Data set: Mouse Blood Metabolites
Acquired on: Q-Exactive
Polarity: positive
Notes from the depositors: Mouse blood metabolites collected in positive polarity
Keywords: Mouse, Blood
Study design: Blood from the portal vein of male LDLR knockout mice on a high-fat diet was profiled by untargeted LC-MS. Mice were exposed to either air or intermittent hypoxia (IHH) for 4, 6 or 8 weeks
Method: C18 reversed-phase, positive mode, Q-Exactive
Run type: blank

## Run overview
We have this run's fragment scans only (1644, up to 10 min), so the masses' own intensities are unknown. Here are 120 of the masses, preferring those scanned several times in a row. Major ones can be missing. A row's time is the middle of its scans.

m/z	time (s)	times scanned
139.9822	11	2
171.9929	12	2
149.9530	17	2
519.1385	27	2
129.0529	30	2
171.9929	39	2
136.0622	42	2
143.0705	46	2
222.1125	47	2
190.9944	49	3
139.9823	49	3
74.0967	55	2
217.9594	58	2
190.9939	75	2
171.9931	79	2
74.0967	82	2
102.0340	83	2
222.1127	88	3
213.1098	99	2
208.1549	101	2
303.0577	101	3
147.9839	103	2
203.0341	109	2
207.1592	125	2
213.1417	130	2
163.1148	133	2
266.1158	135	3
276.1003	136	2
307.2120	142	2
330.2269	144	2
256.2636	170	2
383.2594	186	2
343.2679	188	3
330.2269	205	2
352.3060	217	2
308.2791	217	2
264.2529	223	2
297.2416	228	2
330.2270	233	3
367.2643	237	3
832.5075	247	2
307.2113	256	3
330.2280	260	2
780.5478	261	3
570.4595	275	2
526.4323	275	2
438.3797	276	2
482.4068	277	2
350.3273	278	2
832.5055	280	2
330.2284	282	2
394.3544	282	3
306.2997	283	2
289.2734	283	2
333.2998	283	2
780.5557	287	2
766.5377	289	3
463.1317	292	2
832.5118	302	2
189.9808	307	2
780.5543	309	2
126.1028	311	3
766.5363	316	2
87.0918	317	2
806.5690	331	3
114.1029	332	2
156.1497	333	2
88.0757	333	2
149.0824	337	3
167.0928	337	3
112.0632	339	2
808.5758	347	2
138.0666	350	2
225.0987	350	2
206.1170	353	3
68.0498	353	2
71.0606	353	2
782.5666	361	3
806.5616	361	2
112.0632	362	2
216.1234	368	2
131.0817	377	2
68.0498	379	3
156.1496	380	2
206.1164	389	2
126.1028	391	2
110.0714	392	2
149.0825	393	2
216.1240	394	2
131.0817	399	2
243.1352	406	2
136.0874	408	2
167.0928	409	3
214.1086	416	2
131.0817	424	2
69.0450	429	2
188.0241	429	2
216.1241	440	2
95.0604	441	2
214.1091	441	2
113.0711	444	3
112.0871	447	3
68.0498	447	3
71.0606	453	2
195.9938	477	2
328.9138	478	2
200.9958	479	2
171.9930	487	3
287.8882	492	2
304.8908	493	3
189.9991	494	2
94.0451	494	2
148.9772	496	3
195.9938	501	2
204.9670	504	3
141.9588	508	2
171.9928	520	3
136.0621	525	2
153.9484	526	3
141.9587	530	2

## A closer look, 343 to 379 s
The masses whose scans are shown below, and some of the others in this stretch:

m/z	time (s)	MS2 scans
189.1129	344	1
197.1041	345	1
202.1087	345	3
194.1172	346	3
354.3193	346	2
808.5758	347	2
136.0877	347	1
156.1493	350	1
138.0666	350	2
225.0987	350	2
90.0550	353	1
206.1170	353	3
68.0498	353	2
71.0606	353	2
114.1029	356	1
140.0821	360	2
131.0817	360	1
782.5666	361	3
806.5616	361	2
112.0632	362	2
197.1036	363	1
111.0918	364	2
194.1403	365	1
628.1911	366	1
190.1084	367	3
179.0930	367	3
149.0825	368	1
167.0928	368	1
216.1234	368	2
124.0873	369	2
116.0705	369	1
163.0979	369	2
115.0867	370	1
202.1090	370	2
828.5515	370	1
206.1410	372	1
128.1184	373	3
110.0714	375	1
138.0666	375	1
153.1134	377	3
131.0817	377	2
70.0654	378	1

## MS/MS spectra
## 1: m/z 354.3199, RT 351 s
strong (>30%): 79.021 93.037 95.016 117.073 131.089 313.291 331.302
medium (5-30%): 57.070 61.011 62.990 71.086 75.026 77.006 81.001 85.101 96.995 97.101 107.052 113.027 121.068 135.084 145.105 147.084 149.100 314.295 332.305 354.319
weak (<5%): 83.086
Small ions: 97.101 C7H13+, 85.101 C6H13+, 71.086 C5H11+, 57.070 C4H9+. No confident formula. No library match.

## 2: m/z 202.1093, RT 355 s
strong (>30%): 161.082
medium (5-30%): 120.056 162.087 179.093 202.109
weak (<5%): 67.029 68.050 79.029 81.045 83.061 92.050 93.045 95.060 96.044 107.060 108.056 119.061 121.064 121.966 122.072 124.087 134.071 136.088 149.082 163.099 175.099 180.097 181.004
The ion is C10H12N5+. Estimated probability 1.00.
Peak formulas, by exact mass: m/z 202.109 precursor; m/z 161.082 C8H9N4+; m/z 120.056 C6H6N3+; m/z 93.045 C5H5N2+

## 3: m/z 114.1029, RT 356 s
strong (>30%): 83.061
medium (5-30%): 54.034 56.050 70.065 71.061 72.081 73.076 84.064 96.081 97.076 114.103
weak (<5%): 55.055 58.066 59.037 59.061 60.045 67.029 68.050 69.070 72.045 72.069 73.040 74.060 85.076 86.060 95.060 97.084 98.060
C5H12N3+; most likely C5H11N3 as [M+H]+. No structure assigned. Estimated probability 0.94.
Peak formulas, by exact mass: m/z 114.103 precursor; m/z 97.076 C5H9N2+; m/z 83.061 C4H7N2+; m/z 73.076 C3H9N2+; m/z 72.081 C4H10N+; m/z 71.061 C3H7N2+; m/z 70.065 C4H8N+; m/z 56.050 C3H6N+; m/z 54.034 C3H4N+

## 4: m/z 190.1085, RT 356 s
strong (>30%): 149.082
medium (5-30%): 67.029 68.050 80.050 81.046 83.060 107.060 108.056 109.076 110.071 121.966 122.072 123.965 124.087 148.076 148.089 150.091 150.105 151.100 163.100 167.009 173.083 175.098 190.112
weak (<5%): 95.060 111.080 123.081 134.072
The ion is C9H12N5+. Estimated probability 0.99.
Peak formulas, by exact mass: m/z 173.083 C9H9N4+; m/z 163.100 C8H11N4+; m/z 151.100 C7H11N4+; m/z 150.105 C8H12N3+; m/z 149.082 C7H9N4+; m/z 148.089 C8H10N3+; m/z 134.072 C7H8N3+; m/z 124.087 C6H10N3+; m/z 122.072 C6H8N3+; m/z 110.071 C5H8N3+; m/z 109.076 C6H9N2+; m/z 108.056 C5H6N3+; m/z 107.060 C6H7N2+; m/z 95.060 C5H7N2+; m/z 83.060 C4H7N2+; m/z 81.046 C4H5N2+; m/z 80.050 C5H6N+; m/z 68.050 C4H6N+; m/z 67.029 C3H3N2+

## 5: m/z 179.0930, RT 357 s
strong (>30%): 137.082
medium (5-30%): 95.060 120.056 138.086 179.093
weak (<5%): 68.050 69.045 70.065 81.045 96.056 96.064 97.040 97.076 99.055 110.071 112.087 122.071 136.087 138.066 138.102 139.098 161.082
C8H11N4O+; most likely C8H10N4O as [M+H]+. No structure assigned. Estimated probability 0.90.
Peak formulas, by exact mass: m/z 179.093 precursor; m/z 137.082 C6H9N4+; m/z 120.056 C6H6N3+; m/z 110.071 C5H8N3+; m/z 95.060 C5H7N2+; m/z 68.050 C4H6N+

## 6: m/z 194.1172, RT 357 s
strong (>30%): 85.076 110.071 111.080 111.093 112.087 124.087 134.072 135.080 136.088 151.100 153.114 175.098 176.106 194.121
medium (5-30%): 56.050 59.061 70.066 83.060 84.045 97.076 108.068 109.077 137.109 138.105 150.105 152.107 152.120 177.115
C11H16NO2+; most likely C11H15NO2 as [M+H]+. No structure assigned. Estimated probability 0.72.
Peak formulas, by exact mass: m/z 176.106 C11H14NO+; m/z 152.107 C9H14NO+; m/z 135.080 C9H11O+; m/z 111.080 C7H11O+; m/z 84.045 C4H6NO+; m/z 70.066 C4H8N+; m/z 56.050 C3H6N+
Chance of each structure for C11H15NO2 [M+H]+: 0.27 Methedrone, CNC(C)C(=O)c1ccc(OC)cc1; 0.05 2-amino-1-(4-methoxyphenyl)butan-1-one, CCC(N)C(=O)c1ccc(OC)cc1; 0.68 none of these

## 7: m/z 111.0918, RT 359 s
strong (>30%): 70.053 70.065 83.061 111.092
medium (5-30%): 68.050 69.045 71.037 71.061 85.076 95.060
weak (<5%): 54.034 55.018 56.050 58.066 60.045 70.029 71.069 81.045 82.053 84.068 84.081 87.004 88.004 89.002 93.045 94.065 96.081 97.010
The ion is C6H11N2+. Estimated probability 1.00.
Peak formulas, by exact mass: m/z 111.092 precursor; m/z 95.060 C5H7N2+; m/z 94.065 C6H8N+; m/z 85.076 C4H9N2+; m/z 83.061 C4H7N2+; m/z 71.061 C3H7N2+; m/z 70.065 C4H8N+; m/z 69.045 C3H5N2+; m/z 68.050 C4H6N+; m/z 56.050 C3H6N+; m/z 54.034 C3H4N+

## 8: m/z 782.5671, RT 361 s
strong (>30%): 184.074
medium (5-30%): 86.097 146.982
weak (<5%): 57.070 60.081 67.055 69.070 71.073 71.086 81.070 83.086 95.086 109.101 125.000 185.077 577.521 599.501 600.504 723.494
The ion is C42H82NNaO8P+. Estimated probability 0.95. Class: Glycerophospholipids.
Peak formulas, by exact mass: m/z 146.982 C2H5NaO4P+; m/z 86.097 C5H12N+

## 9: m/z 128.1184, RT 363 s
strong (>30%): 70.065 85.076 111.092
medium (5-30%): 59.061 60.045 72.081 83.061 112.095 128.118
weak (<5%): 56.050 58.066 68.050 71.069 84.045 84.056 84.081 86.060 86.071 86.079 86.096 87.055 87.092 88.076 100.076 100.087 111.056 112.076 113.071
The ion is C6H14N3+. Estimated probability 1.00.
Peak formulas, by exact mass: m/z 128.118 precursor; m/z 111.092 C6H11N2+; m/z 85.076 C4H9N2+; m/z 83.061 C4H7N2+; m/z 72.081 C4H10N+; m/z 70.065 C4H8N+; m/z 59.061 C2H7N2+
Chance of each structure for C6H13N3 [M+H]+: 0.10 2-(2-methyl-4,5-dihydroimidazol-1-yl)ethanamine, CC1=NCCN1CCN; 0.90 none of these

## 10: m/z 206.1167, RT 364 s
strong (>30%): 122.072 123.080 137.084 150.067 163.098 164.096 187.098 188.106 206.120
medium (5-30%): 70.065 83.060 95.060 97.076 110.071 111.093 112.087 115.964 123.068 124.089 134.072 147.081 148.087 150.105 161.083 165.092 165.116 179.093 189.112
C12H16NO2+ fits the precursor's mass; [M+H]+ of C12H15NO2. Structure not assigned.
Peak formulas, by exact mass: m/z 206.120 precursor; m/z 188.106 C12H14NO+; m/z 165.092 C10H13O2+; m/z 147.081 C10H11O+; m/z 123.080 C8H11O+; m/z 70.065 C4H8N+

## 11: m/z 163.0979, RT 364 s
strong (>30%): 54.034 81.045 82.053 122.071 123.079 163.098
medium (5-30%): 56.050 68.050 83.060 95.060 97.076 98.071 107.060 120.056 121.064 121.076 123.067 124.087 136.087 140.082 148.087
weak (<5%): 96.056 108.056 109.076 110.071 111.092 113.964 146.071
The ion is C8H11N4+. Estimated probability 1.00.
Peak formulas, by exact mass: m/z 163.098 precursor; m/z 136.087 C7H10N3+; m/z 124.087 C6H10N3+; m/z 123.067 C5H7N4+; m/z 122.071 C6H8N3+; m/z 121.076 C7H9N2+; m/z 120.056 C6H6N3+; m/z 107.060 C6H7N2+; m/z 98.071 C4H8N3+; m/z 97.076 C5H9N2+; m/z 95.060 C5H7N2+; m/z 83.060 C4H7N2+; m/z 81.045 C4H5N2+; m/z 68.050 C4H6N+; m/z 56.050 C3H6N+; m/z 54.034 C3H4N+

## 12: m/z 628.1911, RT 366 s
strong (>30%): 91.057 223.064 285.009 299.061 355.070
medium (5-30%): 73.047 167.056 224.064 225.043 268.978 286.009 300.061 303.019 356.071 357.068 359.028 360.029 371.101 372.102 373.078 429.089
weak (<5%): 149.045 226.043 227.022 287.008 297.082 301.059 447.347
Likely siloxane background ion. Estimated probability 0.95.

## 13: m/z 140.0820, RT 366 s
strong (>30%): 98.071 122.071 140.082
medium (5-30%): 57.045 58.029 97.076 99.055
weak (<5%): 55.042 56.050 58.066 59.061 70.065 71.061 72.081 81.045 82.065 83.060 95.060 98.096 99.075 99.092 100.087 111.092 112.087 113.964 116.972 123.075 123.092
The ion is C6H10N3O+. Estimated probability 0.99. Class: Organonitrogen compounds.
Peak formulas, by exact mass: m/z 140.082 precursor; m/z 122.071 C6H8N3+; m/z 99.055 C4H7N2O+; m/z 98.071 C4H8N3+; m/z 97.076 C5H9N2+; m/z 95.060 C5H7N2+; m/z 81.045 C4H5N2+; m/z 71.061 C3H7N2+; m/z 58.029 C2H4NO+; m/z 57.045 C2H5N2+; m/z 56.050 C3H6N+

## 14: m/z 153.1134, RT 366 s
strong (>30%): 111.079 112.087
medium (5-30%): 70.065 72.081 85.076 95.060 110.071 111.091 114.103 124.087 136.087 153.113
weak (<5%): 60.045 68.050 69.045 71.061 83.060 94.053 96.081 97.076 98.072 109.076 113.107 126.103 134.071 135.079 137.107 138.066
The ion is C7H13N4+. Estimated probability 1.00.
Peak formulas, by exact mass: m/z 153.113 precursor; m/z 136.087 C7H10N3+; m/z 124.087 C6H10N3+; m/z 114.103 C5H12N3+; m/z 112.087 C5H10N3+; m/z 111.091 C6H11N2+; m/z 110.071 C5H8N3+; m/z 109.076 C6H9N2+; m/z 97.076 C5H9N2+; m/z 95.060 C5H7N2+; m/z 85.076 C4H9N2+; m/z 83.060 C4H7N2+; m/z 72.081 C4H10N+; m/z 71.061 C3H7N2+; m/z 70.065 C4H8N+

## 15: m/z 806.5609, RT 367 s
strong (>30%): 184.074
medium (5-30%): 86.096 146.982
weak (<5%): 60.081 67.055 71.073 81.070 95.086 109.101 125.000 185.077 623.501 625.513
[M+H]+ of PC 38:6, C46H80NO8P. Estimated probability 0.96.
Peak formulas, by exact mass: m/z 184.074 C5H15NO4P+; m/z 125.000 C2H6O4P+; m/z 86.096 C5H12N+

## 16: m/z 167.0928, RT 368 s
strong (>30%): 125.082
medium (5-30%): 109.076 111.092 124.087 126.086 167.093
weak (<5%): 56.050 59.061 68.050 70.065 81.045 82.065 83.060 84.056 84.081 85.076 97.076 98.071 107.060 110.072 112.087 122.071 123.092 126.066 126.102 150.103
C7H11N4O+; most likely C7H10N4O as [M+H]+. No structure assigned. Estimated probability 0.95. Class: Organonitrogen compounds.
Peak formulas, by exact mass: m/z 167.093 precursor; m/z 125.082 C5H9N4+; m/z 124.087 C6H10N3+; m/z 111.092 C6H11N2+; m/z 109.076 C6H9N2+; m/z 59.061 C2H7N2+
Chance of each structure for C7H10N4O [M+H]+: 0.06 CC(=O)Nc1nc(C)nc(C)n1 (in silico); 0.05 CC(=O)Nc1nnc(C)c(C)n1 (in silico); 0.04 N-[6-(methylamino)pyrimidin-4-yl]acetamide, CNc1cc(NC(C)=O)ncn1; 0.85 none of these

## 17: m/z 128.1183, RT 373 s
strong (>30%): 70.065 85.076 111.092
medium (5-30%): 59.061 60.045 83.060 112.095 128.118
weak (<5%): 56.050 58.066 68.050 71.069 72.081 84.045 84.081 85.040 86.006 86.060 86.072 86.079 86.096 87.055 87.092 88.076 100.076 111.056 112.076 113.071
The ion is C6H14N3+. Estimated probability 1.00.
Peak formulas, by exact mass: m/z 128.118 precursor; m/z 111.092 C6H11N2+; m/z 85.076 C4H9N2+; m/z 83.060 C4H7N2+; m/z 72.081 C4H10N+; m/z 70.065 C4H8N+; m/z 59.061 C2H7N2+
Chance of each structure for C6H13N3 [M+H]+: 0.10 2-(2-methyl-4,5-dihydroimidazol-1-yl)ethanamine, CC1=NCCN1CCN; 0.90 none of these

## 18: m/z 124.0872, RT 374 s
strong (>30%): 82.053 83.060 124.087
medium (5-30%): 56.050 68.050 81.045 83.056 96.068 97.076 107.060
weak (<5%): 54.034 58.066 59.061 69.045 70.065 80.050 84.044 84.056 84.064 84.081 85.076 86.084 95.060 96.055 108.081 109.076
The ion is C6H10N3+. Estimated probability 1.00.
Peak formulas, by exact mass: m/z 124.087 precursor; m/z 107.060 C6H7N2+; m/z 97.076 C5H9N2+; m/z 95.060 C5H7N2+; m/z 84.056 C3H6N3+; m/z 83.060 C4H7N2+; m/z 81.045 C4H5N2+; m/z 68.050 C4H6N+; m/z 56.050 C3H6N+; m/z 54.034 C3H4N+

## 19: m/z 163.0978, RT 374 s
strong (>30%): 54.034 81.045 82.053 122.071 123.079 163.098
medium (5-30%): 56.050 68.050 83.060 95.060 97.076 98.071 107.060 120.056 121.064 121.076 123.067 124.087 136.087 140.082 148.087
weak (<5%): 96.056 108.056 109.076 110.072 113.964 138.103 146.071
The ion is C8H11N4+. Estimated probability 1.00.
Peak formulas, by exact mass: m/z 163.098 precursor; m/z 136.087 C7H10N3+; m/z 124.087 C6H10N3+; m/z 123.067 C5H7N4+; m/z 122.071 C6H8N3+; m/z 121.076 C7H9N2+; m/z 120.056 C6H6N3+; m/z 107.060 C6H7N2+; m/z 98.071 C4H8N3+; m/z 97.076 C5H9N2+; m/z 95.060 C5H7N2+; m/z 83.060 C4H7N2+; m/z 81.045 C4H5N2+; m/z 68.050 C4H6N+; m/z 56.050 C3H6N+; m/z 54.034 C3H4N+

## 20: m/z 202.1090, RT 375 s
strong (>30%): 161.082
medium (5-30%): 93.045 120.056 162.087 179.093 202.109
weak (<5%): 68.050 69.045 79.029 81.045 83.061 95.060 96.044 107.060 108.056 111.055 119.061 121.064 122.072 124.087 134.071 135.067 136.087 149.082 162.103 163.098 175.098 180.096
The ion is C10H12N5+. Estimated probability 0.99.
Peak formulas, by exact mass: m/z 202.109 precursor; m/z 161.082 C8H9N4+; m/z 134.071 C7H8N3+; m/z 120.056 C6H6N3+; m/z 93.045 C5H5N2+

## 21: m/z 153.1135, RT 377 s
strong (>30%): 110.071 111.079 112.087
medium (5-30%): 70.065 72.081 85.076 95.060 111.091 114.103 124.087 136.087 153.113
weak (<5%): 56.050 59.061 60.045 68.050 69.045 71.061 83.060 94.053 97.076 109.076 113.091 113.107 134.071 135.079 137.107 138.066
The ion is C7H13N4+. Estimated probability 1.00.
Peak formulas, by exact mass: m/z 153.113 precursor; m/z 136.087 C7H10N3+; m/z 124.087 C6H10N3+; m/z 114.103 C5H12N3+; m/z 112.087 C5H10N3+; m/z 111.091 C6H11N2+; m/z 110.071 C5H8N3+; m/z 109.076 C6H9N2+; m/z 97.076 C5H9N2+; m/z 95.060 C5H7N2+; m/z 85.076 C4H9N2+; m/z 83.060 C4H7N2+; m/z 72.081 C4H10N+; m/z 71.061 C3H7N2+; m/z 70.065 C4H8N+

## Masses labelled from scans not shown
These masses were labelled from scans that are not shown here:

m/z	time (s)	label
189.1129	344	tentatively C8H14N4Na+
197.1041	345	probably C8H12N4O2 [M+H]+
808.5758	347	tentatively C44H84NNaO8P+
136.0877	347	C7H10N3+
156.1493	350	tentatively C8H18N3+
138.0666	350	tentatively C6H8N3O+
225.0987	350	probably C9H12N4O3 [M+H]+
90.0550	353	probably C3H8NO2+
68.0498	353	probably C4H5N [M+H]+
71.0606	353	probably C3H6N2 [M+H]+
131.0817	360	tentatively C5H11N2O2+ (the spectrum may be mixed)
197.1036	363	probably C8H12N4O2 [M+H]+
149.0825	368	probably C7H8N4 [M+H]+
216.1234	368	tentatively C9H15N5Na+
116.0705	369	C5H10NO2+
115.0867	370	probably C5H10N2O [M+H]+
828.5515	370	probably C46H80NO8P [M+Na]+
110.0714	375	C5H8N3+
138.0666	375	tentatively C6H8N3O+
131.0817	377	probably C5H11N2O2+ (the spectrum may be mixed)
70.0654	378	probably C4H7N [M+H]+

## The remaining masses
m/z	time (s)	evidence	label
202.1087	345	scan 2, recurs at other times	C10H12N5+ (perhaps background, or a peak's tail)
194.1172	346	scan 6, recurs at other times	probably C11H15NO2 [M+H]+ (perhaps background, or a peak's tail)
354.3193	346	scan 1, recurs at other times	unknown (perhaps background, or a peak's tail)
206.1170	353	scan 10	probably C12H15NO2 [M+H]+
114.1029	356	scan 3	probably C5H11N3 [M+H]+
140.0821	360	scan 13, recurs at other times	C6H10N3O+ (perhaps background, or a peak's tail)
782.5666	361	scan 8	C42H82NNaO8P+
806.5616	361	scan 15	PC 38:6, C46H80NO8P [M+H]+
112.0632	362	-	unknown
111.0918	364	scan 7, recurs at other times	C6H11N2+ (perhaps background, or a peak's tail)
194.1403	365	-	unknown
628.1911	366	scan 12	probably a siloxane background ion
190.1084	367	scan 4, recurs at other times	C9H12N5+ (perhaps background, or a peak's tail)
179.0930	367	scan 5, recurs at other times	probably C8H10N4O [M+H]+ (perhaps background, or a peak's tail)
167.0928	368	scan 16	probably C7H10N4O [M+H]+
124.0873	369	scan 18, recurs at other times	C6H10N3+ (perhaps background, or a peak's tail)
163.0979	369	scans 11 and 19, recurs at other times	C8H11N4+ (perhaps background, or a peak's tail)
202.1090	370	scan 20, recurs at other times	C10H12N5+ (perhaps background, or a peak's tail)
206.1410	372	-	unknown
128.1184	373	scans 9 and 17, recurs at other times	C6H14N3+ (perhaps background, or a peak's tail)
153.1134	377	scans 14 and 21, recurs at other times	C7H13N4+ (perhaps background, or a peak's tail)